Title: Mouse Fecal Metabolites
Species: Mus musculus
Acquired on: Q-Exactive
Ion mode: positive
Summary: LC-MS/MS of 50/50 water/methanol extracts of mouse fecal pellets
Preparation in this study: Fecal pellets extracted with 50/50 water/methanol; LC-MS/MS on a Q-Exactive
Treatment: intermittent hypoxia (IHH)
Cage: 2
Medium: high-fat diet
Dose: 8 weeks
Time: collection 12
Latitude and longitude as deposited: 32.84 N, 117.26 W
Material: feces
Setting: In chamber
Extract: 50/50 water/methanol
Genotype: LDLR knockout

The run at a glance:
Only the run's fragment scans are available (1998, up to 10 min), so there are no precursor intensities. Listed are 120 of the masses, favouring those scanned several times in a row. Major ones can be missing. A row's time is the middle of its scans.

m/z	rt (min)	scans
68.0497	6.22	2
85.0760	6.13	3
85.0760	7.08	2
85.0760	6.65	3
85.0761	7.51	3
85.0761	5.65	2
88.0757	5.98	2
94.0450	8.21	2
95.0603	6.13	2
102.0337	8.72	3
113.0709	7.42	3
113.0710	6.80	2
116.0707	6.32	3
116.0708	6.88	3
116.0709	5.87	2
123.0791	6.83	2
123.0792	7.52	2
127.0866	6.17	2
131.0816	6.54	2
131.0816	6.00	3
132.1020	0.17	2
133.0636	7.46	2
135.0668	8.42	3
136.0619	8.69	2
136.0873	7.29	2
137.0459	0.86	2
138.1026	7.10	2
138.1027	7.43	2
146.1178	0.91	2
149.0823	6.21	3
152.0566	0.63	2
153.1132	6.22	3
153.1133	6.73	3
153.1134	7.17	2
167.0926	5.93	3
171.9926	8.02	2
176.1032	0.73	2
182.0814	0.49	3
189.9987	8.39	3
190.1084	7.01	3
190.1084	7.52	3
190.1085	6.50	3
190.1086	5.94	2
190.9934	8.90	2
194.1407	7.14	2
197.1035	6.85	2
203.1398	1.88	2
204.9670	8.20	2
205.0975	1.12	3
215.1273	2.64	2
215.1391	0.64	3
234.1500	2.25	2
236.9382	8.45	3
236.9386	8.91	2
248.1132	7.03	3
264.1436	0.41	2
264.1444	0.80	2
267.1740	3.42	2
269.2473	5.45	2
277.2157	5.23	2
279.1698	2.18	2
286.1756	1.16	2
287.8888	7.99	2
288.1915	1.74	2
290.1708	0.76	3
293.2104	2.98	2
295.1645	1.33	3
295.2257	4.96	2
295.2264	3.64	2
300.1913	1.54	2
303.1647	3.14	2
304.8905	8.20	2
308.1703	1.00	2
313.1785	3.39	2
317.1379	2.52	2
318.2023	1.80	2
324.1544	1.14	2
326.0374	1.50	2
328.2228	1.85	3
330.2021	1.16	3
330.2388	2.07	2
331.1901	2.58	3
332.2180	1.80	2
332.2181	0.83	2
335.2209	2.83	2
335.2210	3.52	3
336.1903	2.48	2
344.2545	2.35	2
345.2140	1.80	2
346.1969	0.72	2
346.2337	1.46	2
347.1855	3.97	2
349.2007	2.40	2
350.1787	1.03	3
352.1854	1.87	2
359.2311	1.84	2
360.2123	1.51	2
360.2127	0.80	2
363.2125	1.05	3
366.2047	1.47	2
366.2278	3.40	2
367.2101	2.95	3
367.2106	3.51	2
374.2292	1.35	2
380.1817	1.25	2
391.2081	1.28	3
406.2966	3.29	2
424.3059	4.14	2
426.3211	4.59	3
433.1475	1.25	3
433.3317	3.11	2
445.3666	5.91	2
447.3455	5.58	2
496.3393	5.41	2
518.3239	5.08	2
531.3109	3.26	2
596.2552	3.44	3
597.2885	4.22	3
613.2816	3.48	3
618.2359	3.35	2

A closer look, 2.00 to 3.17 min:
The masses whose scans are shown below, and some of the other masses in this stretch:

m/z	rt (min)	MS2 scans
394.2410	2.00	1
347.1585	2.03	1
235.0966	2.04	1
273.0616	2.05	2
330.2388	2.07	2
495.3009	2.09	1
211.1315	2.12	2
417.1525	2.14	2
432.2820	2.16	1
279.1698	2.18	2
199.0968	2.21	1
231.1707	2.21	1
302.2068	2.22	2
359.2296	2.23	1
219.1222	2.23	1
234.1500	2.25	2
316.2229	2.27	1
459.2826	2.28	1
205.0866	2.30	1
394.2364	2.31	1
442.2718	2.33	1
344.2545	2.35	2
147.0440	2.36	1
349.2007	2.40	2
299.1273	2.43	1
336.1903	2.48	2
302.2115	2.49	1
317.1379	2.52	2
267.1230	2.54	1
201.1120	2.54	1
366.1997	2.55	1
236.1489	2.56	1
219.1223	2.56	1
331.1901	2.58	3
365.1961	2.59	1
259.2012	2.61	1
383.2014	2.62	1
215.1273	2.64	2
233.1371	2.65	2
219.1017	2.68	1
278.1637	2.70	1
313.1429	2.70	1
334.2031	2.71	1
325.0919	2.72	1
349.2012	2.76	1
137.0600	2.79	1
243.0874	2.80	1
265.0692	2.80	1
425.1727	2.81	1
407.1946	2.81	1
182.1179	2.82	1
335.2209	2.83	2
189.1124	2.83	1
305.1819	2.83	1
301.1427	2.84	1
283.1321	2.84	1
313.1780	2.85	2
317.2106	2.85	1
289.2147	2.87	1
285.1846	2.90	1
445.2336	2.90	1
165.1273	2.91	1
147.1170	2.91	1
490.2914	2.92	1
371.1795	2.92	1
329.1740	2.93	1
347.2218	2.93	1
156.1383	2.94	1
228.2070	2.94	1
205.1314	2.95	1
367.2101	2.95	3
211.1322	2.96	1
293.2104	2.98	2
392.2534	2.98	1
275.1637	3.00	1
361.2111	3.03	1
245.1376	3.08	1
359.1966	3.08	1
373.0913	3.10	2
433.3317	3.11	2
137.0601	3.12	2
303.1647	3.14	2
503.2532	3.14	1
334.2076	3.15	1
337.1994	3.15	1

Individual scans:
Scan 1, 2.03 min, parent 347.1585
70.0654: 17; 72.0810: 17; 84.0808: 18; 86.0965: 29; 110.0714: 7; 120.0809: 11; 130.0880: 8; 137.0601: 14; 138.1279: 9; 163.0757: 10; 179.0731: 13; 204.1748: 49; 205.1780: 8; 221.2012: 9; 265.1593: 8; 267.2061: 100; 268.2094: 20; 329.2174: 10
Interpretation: Low-mass fragments fit 138.1279 C9H16N+, 120.0809 C8H10N+, 86.0965 C5H12N+, 84.0808 C5H10N+, 72.0810 C4H10N+, 70.0654 C4H8N+. Often a marker: 86.0965 (leucine or isoleucine immonium), 84.0808 (lysine or pipecolate immonium), 70.0654 (proline immonium); isomers are possible.

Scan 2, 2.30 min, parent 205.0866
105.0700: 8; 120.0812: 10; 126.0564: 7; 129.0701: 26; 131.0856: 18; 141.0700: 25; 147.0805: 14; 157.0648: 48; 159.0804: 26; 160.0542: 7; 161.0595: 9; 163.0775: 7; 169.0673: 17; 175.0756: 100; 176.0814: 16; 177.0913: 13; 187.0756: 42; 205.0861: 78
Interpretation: Composition C12H13O3+; not identified further.
Peak formulas, by exact mass:
- m/z 105.0700 C8H9+
- m/z 129.0701 C10H9+ (loss of C2H4O3)
- m/z 131.0856 C10H11+ (loss of C2H2O3)
- m/z 141.0700 C11H9+ (loss of CH2O2 + H2O)
- m/z 147.0805 C10H11O+ (loss of C2H2O2)
- m/z 157.0648 C11H9O+ (loss of CH4O2)
- m/z 159.0804 C11H11O+ (loss of CH2O2)
- m/z 161.0595 C10H9O2+ (loss of C2H4O)
- m/z 175.0756 C11H11O2+ (loss of CH2O)
- m/z 177.0913 C11H13O2+ (loss of CO)
- m/z 187.0756 C12H11O2+ (loss of H2O)
- m/z 205.0861 precursor

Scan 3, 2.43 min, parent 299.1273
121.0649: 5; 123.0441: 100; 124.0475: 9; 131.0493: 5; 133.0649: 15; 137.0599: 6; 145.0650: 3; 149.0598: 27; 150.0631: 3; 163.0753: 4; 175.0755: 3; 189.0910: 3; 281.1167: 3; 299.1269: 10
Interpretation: Composition C18H19O4+; not identified further.
Peak formulas, by exact mass:
- m/z 121.0649 C8H9O+
- m/z 123.0441 C7H7O2+
- m/z 131.0493 C9H7O+
- m/z 133.0649 C9H9O+
- m/z 137.0599 C8H9O2+
- m/z 149.0598 C9H9O2+
- m/z 299.1269 precursor
Candidates, with the chance of each:
- 2',4'-Dihydroxy-3,7':4,8'-diepoxylign-7-ene, CC=Cc1ccc2c(c1)OC(c1ccc(O)cc1O)C(C)O2 as [M+H]+ (0.33)
- OCC(Cc1ccc(O)c(O)c1)C(CO)Cc1ccc(O)c(O)c1 as [M+H-2H2O]+ (0.07)
- none of these (0.60)

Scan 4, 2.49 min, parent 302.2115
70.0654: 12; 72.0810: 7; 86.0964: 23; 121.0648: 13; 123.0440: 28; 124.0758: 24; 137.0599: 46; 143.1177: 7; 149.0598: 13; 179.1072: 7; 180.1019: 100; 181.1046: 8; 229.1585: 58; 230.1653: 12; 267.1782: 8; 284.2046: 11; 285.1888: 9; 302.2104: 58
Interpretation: Tentative composition C19H28NO2+.
Peak formulas, by exact mass:
- m/z 70.0654 C4H8N+
- m/z 72.0810 C4H10N+
- m/z 86.0964 C5H12N+
- m/z 121.0648 C8H9O+
- m/z 123.0440 C7H7O2+
- m/z 124.0758 C7H10NO+
- m/z 137.0599 C8H9O2+
- m/z 149.0598 C9H9O2+
- m/z 179.1072 C11H15O2+
- m/z 180.1019 C10H14NO2+
- m/z 229.1585 C16H21O+ (loss of C3H7NO)
- m/z 230.1653 C16H22O+•
- m/z 302.2104 precursor

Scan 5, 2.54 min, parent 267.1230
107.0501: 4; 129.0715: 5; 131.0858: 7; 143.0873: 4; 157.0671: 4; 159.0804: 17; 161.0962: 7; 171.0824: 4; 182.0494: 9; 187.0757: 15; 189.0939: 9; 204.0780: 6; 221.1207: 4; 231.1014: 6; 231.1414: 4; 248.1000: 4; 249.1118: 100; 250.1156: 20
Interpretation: Ion C14H19O5+, likely [M+H]+ of C14H18O5; structure open.
Peak formulas, by exact mass:
- m/z 131.0858 C10H11+
- m/z 159.0804 C11H11O+
- m/z 161.0962 C11H13O+
- m/z 187.0757 C12H11O2+
- m/z 231.1014 C14H15O3+ (loss of 2 H2O)
- m/z 249.1118 C14H17O4+ (loss of H2O)

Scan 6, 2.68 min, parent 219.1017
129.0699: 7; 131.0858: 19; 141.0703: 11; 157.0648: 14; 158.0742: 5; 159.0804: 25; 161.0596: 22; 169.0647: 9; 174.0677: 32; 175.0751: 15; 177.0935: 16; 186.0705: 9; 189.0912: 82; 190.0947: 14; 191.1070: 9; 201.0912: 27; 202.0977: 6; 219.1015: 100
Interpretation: Composition C13H15O3+; not identified further.
Peak formulas, by exact mass:
- m/z 129.0699 C10H9+ (loss of C3H6O3)
- m/z 131.0858 C10H11+ (loss of C3H4O3)
- m/z 141.0703 C11H9+ (loss of C2H6O3)
- m/z 157.0648 C11H9O+ (loss of C2H6O2)
- m/z 159.0804 C11H11O+ (loss of C2H4O2)
- m/z 161.0596 C10H9O2+ (loss of C3H6O)
- m/z 169.0647 C12H9O+
- m/z 174.0677 C11H10O2+•
- m/z 175.0751 C11H11O2+ (loss of C2H4O)
- m/z 189.0912 C12H13O2+ (loss of CH2O)
- m/z 191.1070 C12H15O2+ (loss of CO)
- m/z 201.0912 C13H13O2+ (loss of H2O)
- m/z 219.1015 precursor

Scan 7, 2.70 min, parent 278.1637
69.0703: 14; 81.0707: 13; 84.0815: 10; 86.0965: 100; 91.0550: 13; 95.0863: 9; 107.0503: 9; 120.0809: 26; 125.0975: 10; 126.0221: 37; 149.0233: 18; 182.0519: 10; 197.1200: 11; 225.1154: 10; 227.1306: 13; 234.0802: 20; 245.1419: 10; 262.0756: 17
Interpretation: Low-mass fragments fit 120.0809 C8H10N+, 95.0863 C7H11+, 91.0550 C7H7+, 86.0965 C5H12N+, 84.0815 C5H10N+, 81.0707 C6H9+, 69.0703 C5H9+. Often a marker: 120.0809 (phenylalanine immonium), 86.0965 (leucine or isoleucine immonium); isomers are possible.

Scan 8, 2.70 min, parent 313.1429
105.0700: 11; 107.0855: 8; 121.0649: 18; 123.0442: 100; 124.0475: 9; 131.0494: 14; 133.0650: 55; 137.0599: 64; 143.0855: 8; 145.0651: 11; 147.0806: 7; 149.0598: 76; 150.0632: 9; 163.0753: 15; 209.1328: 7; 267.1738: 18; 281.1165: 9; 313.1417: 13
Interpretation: Composition C19H21O4+; not identified further.
Peak formulas, by exact mass:
- m/z 105.0700 C8H9+
- m/z 107.0855 C8H11+
- m/z 121.0649 C8H9O+
- m/z 123.0442 C7H7O2+
- m/z 131.0494 C9H7O+
- m/z 133.0650 C9H9O+
- m/z 137.0599 C8H9O2+
- m/z 143.0855 C11H11+
- m/z 145.0651 C10H9O+
- m/z 147.0806 C10H11O+
- m/z 149.0598 C9H9O2+
- m/z 163.0753 C10H11O2+
- m/z 209.1328 C16H17+
- m/z 281.1165 C18H17O3+ (loss of CH4O)
- m/z 313.1417 precursor

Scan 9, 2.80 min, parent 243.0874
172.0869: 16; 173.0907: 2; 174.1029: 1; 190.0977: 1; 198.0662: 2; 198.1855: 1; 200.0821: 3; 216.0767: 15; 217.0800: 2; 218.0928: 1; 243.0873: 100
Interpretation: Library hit: lumichrome; C12H10N4O2; [M+H]+; Cc1cc2nc3[nH]c(=O)[nH]c(=O)c3nc2cc1C. Compound class: Organoheterocyclic compounds > Pteridines and derivatives.
Peak formulas, by exact mass:
- m/z 172.0869 C10H10N3+ (loss of C2HNO2)
- m/z 198.0662 C11H8N3O+ (loss of CH3NO)
- m/z 200.0821 C11H10N3O+ (loss of HNCO)
- m/z 216.0767 C11H10N3O2+ (loss of HCN)
- m/z 243.0873 precursor

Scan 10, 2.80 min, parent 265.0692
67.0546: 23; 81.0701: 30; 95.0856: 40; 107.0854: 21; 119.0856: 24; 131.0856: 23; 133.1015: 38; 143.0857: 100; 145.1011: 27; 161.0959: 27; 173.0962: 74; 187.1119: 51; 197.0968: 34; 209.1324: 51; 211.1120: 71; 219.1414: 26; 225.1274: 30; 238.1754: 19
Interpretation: Appears at about the same time as scan 9, and together they fit one molecule, C12H10N4O2, as [M+H]+ there and [M+Na]+ here. Without that clue: Low-mass fragments fit 131.0856 C10H11+, 119.0856 C9H11+, 107.0854 C8H11+, 95.0856 C7H11+, 81.0701 C6H9+, 67.0546 C5H7+.

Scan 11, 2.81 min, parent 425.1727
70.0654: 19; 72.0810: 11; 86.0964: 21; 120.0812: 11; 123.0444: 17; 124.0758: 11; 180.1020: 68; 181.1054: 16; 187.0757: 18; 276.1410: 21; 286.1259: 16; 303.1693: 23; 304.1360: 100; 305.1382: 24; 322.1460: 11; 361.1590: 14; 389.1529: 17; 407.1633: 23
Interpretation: Tentative formulas, best first: C20H29N2O6S+, score 0.10. Precursor loses H2O to 407.1633, 2 H2O to 389.1529, CH2O2 + H2O to 361.1590. Low-mass fragments fit 120.0812 C8H10N+, 86.0964 C5H12N+, 72.0810 C4H10N+, 70.0654 C4H8N+. Often a marker: 86.0964 (leucine or isoleucine immonium), 70.0654 (proline immonium); isomers are possible.

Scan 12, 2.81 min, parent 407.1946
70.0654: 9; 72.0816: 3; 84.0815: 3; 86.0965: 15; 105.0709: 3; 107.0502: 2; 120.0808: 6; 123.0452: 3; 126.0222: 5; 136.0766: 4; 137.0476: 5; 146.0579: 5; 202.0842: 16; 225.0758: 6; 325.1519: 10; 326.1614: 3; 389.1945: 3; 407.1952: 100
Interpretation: Tentative composition C22H28N2NaO4+. Another ion of the same compound would help confirm this.
Peak formulas, by exact mass:
- m/z 70.0654 C4H8N+
- m/z 72.0816 C4H10N+
- m/z 84.0815 C5H10N+
- m/z 86.0965 C5H12N+
- m/z 105.0709 C8H9+
- m/z 107.0502 C7H7O+
- m/z 120.0808 C8H10N+
- m/z 123.0452 C7H7O2+
- m/z 136.0766 C8H10NO+
- m/z 137.0476 C7H7NO2+•
- m/z 146.0579 C7H9NNaO+
- m/z 202.0842 C10H13NNaO2+
- m/z 225.0758 C12H12NNaO2+•
- m/z 325.1519 C17H22N2NaO3+ (loss of C5H6O)
- m/z 407.1952 precursor

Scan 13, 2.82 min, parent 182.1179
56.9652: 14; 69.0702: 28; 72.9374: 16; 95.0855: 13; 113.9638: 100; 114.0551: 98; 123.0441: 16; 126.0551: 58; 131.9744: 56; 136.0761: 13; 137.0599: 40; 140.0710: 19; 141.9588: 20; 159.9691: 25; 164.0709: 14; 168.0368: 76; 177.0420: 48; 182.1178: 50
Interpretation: Tentative composition C10H16NO2+. This scan alone may not settle the call. Some main peaks are unassigned, so the spectrum may be mixed.

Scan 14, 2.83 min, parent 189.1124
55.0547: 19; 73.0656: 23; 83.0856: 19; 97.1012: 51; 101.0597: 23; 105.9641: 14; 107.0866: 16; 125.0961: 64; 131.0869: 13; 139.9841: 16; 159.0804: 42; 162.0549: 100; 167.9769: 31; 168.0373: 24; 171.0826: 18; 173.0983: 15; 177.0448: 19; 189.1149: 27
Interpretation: Ion C9H17O4+, likely [M+H]+ of C9H16O4; structure open. Some main peaks are unassigned, so the spectrum may be mixed.

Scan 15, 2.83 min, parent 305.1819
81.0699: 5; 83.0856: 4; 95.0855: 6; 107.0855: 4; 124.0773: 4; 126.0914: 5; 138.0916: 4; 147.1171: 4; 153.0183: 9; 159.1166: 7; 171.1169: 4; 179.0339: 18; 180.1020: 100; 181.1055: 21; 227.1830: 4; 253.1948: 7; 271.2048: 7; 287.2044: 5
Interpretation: Tentative formulas, best first: C12H25N4O5+, score 0.08. Low-mass fragments fit 95.0855 C7H11+, 81.0699 C6H9+.

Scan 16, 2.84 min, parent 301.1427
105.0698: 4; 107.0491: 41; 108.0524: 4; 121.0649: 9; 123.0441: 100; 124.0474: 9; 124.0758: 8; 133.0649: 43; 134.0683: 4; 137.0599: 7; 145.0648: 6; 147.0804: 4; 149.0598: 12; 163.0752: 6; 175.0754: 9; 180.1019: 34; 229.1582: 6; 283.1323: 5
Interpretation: Composition C18H21O4+; not identified further.
Peak formulas, by exact mass:
- m/z 107.0491 C7H7O+
- m/z 121.0649 C8H9O+
- m/z 123.0441 C7H7O2+
- m/z 133.0649 C9H9O+
- m/z 137.0599 C8H9O2+
- m/z 145.0648 C10H9O+
- m/z 147.0804 C10H11O+
- m/z 149.0598 C9H9O2+
- m/z 163.0752 C10H11O2+
- m/z 175.0754 C11H11O2+
- m/z 229.1582 C16H21O+ (loss of C2O3)
- m/z 283.1323 C18H19O3+ (loss of H2O)

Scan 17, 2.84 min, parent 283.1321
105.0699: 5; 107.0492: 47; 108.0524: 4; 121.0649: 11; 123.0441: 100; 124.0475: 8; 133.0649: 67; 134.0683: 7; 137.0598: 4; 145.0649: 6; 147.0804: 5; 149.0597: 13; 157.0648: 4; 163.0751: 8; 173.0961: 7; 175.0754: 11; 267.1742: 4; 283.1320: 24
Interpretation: Composition C18H19O3+; not identified further.
Peak formulas, by exact mass:
- m/z 105.0699 C8H9+
- m/z 107.0492 C7H7O+
- m/z 121.0649 C8H9O+
- m/z 123.0441 C7H7O2+
- m/z 133.0649 C9H9O+
- m/z 137.0598 C8H9O2+
- m/z 145.0649 C10H9O+
- m/z 147.0804 C10H11O+
- m/z 149.0597 C9H9O2+
- m/z 157.0648 C11H9O+
- m/z 163.0751 C10H11O2+
- m/z 173.0961 C12H13O+
- m/z 175.0754 C11H11O2+
- m/z 283.1320 precursor
Candidates for C18H18O3 [M+H]+, with the chance of each:
- Oc1ccc(C2Oc3ccc(O)cc3C3CCCC32)cc1 (0.11)
- none of these (0.89)

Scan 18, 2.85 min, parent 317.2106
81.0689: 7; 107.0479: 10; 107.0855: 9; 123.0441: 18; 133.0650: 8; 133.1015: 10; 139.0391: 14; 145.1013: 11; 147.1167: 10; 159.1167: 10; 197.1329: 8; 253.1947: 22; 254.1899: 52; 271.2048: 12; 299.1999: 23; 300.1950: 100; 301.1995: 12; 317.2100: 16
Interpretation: Composition C20H29O3+; not identified further.

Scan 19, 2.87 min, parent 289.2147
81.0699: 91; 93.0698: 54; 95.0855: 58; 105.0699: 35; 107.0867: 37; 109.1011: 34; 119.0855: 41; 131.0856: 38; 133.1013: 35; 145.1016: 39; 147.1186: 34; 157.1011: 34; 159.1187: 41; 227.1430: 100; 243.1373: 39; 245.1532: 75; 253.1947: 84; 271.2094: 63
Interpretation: Precursor loses 2 H2O to 253.1947. Low-mass fragments fit 157.1011 C12H13+, 145.1016 C11H13+, 133.1013 C10H13+, 131.0856 C10H11+, 119.0855 C9H11+, 109.1011 C8H13+, 107.0867 C8H11+, 105.0699 C8H9+, 95.0855 C7H11+, 93.0698 C7H9+, 81.0699 C6H9+.

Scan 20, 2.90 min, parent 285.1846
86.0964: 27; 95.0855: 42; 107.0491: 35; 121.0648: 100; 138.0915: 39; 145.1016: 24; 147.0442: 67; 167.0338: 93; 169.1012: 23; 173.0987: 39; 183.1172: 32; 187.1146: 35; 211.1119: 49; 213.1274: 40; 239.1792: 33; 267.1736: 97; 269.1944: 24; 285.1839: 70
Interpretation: Precursor loses H2O to 267.1736, CH2O2 to 239.1792. Low-mass fragments fit 169.1012 C13H13+, 145.1016 C11H13+, 95.0855 C7H11+, 86.0964 C5H12N+. Often a marker: 86.0964 (leucine or isoleucine immonium); isomers are possible.

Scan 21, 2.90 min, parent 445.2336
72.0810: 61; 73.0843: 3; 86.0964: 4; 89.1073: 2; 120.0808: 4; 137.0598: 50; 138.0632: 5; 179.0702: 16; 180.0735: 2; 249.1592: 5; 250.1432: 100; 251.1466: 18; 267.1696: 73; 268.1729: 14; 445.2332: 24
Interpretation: Tentatively JBIR-94, COc1cc(CCC(=O)NCCCCNC(=O)CCc2ccc(O)c(OC)c2)ccc1O (C24H32N2O6, [M+H]+). Class: Phenols.
Peak formulas, by exact mass:
- m/z 72.0810 C4H10N+
- m/z 86.0964 C5H12N+
- m/z 120.0808 C8H10N+
- m/z 137.0598 C8H9O2+
- m/z 179.0702 C10H11O3+
- m/z 249.1592 C14H21N2O2+
- m/z 250.1432 C14H20NO3+
- m/z 267.1696 C14H23N2O3+
- m/z 445.2332 precursor
Candidates for C24H32N2O6 [M+H]+, with the chance of each:
- JBIR-94, COc1cc(CCC(=O)NCCCCNC(=O)CCc2ccc(O)c(OC)c2)ccc1O (0.70)
- none of these (0.30)

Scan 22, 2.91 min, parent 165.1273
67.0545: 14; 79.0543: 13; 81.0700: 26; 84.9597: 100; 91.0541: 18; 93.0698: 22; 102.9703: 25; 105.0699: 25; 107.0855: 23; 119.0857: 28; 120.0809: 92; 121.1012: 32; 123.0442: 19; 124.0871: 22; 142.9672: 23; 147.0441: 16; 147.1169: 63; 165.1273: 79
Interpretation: Precursor loses H2O to 147.1169, C2H6O to 119.0857. Low-mass fragments fit 147.1169 C11H15+, 121.1012 C9H13+, 120.0809 C8H10N+, 119.0857 C9H11+, 107.0855 C8H11+, 105.0699 C8H9+, 93.0698 C7H9+, 91.0541 C7H7+, 81.0700 C6H9+, 79.0543 C6H7+, 67.0545 C5H7+. Often a marker: 120.0809 (phenylalanine immonium), 91.0541 (benzyl or tropylium); isomers are possible.

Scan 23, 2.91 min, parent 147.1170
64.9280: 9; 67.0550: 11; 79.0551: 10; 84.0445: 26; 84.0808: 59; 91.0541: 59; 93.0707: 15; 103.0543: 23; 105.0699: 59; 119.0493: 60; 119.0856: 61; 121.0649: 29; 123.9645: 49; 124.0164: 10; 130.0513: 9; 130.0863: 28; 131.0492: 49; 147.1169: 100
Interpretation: Precursor loses C2H4 to 119.0856, C3H6 to 105.0699, C4H8 to 91.0541, C5H8 to 79.0551. Low-mass fragments fit 119.0856 C9H11+, 105.0699 C8H9+, 103.0543 C8H7+, 93.0707 C7H9+, 91.0541 C7H7+, 79.0551 C6H7+, 67.0550 C5H7+. Often a marker: 91.0541 (benzyl or tropylium); isomers are possible.

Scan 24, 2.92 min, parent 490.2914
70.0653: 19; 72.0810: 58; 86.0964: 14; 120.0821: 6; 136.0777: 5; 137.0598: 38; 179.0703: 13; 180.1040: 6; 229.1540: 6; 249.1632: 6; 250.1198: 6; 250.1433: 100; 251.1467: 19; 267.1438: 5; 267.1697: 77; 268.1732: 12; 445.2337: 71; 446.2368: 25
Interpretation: Tentative composition C26H40N3O6+.
Peak formulas, by exact mass:
- m/z 70.0653 C4H8N+
- m/z 72.0810 C4H10N+
- m/z 86.0964 C5H12N+
- m/z 137.0598 C8H9O2+
- m/z 179.0703 C10H11O3+
- m/z 229.1540 C11H21N2O3+
- m/z 249.1632 C19H21+
- m/z 250.1198 C12H16N3O3+
- m/z 250.1433 C14H20NO3+
- m/z 267.1697 C14H23N2O3+
- m/z 445.2337 C24H33N2O6+ (loss of C2H7N)

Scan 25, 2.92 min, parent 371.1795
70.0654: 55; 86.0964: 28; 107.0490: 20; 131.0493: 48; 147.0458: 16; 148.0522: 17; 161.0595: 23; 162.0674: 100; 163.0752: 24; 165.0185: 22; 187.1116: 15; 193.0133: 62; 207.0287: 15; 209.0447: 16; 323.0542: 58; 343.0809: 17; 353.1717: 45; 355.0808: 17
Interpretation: Low-mass fragments fit 86.0964 C5H12N+, 70.0654 C4H8N+. Often a marker: 86.0964 (leucine or isoleucine immonium), 70.0654 (proline immonium); isomers are possible.

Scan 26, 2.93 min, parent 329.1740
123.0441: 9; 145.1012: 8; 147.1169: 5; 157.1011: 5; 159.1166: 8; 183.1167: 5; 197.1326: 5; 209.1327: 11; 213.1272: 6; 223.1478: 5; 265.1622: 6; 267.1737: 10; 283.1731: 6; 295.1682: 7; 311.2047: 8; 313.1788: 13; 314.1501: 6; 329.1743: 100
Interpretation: Tentative composition C20H25O4+. This scan alone may not settle the call.
Peak formulas, by exact mass:
- m/z 123.0441 C7H7O2+
- m/z 145.1012 C11H13+
- m/z 147.1169 C11H15+
- m/z 157.1011 C12H13+
- m/z 159.1166 C12H15+
- m/z 183.1167 C14H15+
- m/z 197.1326 C15H17+
- m/z 209.1327 C16H17+
- m/z 213.1272 C15H17O+
- m/z 223.1478 C17H19+
- m/z 267.1737 C19H23O+ (loss of CH2O3)
- m/z 314.1501 C19H22O4+•
- m/z 329.1743 precursor

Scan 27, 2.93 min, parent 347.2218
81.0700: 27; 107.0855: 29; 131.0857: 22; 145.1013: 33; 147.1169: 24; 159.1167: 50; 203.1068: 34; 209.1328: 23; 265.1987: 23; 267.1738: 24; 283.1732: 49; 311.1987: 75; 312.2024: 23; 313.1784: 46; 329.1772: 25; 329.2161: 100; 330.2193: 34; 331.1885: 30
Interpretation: Ion C21H31O4+, likely [M+H]+ of C21H30O4; structure open.
Peak formulas, by exact mass:
- m/z 81.0700 C6H9+
- m/z 107.0855 C8H11+
- m/z 131.0857 C10H11+
- m/z 145.1013 C11H13+
- m/z 147.1169 C11H15+
- m/z 159.1167 C12H15+
- m/z 203.1068 C13H15O2+
- m/z 267.1738 C19H23O+
- m/z 311.1987 C21H27O2+ (loss of 2 H2O)
- m/z 313.1784 C20H25O3+
- m/z 331.1885 C20H27O4+ (loss of CH4)

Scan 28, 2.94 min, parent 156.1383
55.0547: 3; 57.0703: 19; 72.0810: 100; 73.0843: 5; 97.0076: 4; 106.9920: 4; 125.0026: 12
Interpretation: Ion C9H18NO+, likely [M+H]+ of C9H17NO; structure open.
Peak formulas, by exact mass:
- m/z 57.0703 C4H9+ (loss of C5H9NO)
- m/z 72.0810 C4H10N+ (loss of C5H8O)

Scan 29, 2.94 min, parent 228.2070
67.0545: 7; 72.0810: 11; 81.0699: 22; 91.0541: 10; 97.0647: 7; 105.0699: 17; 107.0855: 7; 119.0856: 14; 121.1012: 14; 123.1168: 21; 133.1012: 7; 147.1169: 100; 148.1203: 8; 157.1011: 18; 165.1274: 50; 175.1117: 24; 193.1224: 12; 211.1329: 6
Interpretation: Tentative composition C12H26N3O+. The call may need more than this one scan.

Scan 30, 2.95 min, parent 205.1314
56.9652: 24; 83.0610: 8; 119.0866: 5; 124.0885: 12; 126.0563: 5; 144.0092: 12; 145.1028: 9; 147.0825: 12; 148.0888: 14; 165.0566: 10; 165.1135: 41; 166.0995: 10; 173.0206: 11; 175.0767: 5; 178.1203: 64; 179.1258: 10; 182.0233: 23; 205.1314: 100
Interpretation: Tentative composition C10H18N2NaO+. This scan alone may not settle the call.

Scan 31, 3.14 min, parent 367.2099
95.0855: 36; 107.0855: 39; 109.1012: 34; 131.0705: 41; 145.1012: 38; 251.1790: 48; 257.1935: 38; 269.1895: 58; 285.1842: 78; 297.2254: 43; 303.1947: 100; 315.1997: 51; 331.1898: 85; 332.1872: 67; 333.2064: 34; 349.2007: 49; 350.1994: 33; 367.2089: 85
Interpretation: Ion C18H32NaO6+, likely [M+Na]+ of C18H32O6; structure open. Another ion of the same compound would help confirm this.
Peak formulas, by exact mass:
- m/z 95.0855 C7H11+
- m/z 107.0855 C8H11+
- m/z 109.1012 C8H13+
- m/z 131.0705 C6H11O3+
- m/z 145.1012 C11H13+
- m/z 303.1947 C17H28NaO3+ (loss of CH2O2 + H2O)
- m/z 349.2007 C18H30NaO5+ (loss of H2O)
- m/z 367.2089 precursor

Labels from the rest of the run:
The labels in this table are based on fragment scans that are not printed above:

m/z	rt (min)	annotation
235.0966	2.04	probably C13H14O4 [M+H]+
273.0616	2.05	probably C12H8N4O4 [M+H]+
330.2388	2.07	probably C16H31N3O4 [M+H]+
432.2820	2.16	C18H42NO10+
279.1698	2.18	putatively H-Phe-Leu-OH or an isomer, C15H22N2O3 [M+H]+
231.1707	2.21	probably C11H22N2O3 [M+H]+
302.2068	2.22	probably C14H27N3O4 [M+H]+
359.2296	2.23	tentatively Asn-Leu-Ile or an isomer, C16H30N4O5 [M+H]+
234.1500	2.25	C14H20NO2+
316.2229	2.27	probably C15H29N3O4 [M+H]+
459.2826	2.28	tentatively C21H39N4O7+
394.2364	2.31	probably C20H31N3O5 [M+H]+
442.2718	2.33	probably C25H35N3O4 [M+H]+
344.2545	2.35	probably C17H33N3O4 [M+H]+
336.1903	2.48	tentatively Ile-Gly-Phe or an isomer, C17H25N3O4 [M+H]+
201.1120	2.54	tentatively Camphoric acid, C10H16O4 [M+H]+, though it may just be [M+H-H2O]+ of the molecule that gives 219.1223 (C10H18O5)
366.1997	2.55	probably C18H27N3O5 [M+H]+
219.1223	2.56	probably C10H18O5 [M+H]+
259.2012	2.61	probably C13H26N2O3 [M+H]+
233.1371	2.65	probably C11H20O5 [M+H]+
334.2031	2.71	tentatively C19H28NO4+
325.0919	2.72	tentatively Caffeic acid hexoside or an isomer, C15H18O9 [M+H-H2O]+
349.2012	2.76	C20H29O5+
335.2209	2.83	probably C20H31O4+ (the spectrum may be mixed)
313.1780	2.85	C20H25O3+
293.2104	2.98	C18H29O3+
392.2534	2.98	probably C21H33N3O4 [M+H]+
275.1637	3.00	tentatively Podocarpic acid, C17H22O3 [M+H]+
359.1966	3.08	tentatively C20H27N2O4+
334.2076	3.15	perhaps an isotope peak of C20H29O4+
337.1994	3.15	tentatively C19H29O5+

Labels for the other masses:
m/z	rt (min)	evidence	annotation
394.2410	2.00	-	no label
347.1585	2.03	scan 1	no label
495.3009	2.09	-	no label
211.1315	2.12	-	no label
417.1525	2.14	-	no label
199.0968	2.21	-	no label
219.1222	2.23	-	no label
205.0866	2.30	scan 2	C12H13O3+
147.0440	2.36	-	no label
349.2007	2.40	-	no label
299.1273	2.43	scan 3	C18H19O4+
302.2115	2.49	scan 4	tentatively C19H28NO2+
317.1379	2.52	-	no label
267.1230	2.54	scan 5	probably C14H18O5 [M+H]+
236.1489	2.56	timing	probably [M+NH4]+ of the molecule that gives 219.1223 (C10H18O5)
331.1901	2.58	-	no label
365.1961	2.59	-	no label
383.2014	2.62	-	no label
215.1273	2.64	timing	probably [M+H-H2O]+ of the molecule that gives 233.1371 (C11H20O5)
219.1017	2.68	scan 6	C13H15O3+
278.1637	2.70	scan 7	no label
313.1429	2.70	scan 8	C19H21O4+
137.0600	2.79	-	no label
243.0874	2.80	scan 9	putatively lumichrome, C12H10N4O2 [M+H]+
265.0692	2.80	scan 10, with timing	probably [M+Na]+ of the molecule that gives 243.0874 (putatively lumichrome)
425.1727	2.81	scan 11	no label
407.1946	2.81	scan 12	tentatively C22H28N2NaO4+
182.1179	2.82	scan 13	tentatively C10H16NO2+ (the spectrum may be mixed)
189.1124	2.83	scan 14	probably C9H16O4 [M+H]+ (the spectrum may be mixed)
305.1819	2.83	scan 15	no label
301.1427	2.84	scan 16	C18H21O4+
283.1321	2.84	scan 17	C18H19O3+
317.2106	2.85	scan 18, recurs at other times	probably C20H29O3+ (perhaps background, or a peak's tail)
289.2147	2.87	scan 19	no label
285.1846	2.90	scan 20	no label
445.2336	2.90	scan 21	tentatively JBIR-94, C24H32N2O6 [M+H]+
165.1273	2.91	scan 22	no label
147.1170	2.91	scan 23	no label
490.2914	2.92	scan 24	tentatively C26H40N3O6+
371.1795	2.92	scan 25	no label
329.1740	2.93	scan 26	tentatively C20H25O4+
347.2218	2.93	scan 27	probably C21H30O4 [M+H]+
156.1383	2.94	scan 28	probably C9H17NO [M+H]+
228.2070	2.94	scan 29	tentatively C12H26N3O+
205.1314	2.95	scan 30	tentatively C10H18N2NaO+
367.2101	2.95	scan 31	probably C18H32O6 [M+Na]+
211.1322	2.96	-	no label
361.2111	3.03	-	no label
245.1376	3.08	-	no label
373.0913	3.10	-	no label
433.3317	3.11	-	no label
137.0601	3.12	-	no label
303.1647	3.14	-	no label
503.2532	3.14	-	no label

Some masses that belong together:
- At 2.56 min, 2 masses probably come from one molecule, C10H18O5: 219.1223 [M+H]+ and 236.1489 [M+NH4]+.
- At 2.65 min, 2 masses probably come from one molecule, C11H20O5: 233.1371 [M+H]+ and 215.1273 [M+H-H2O]+.
- At 2.80 min, 2 masses probably come from one molecule, putatively lumichrome (C12H10N4O2): 243.0874 [M+H]+ and 265.0692 [M+Na]+.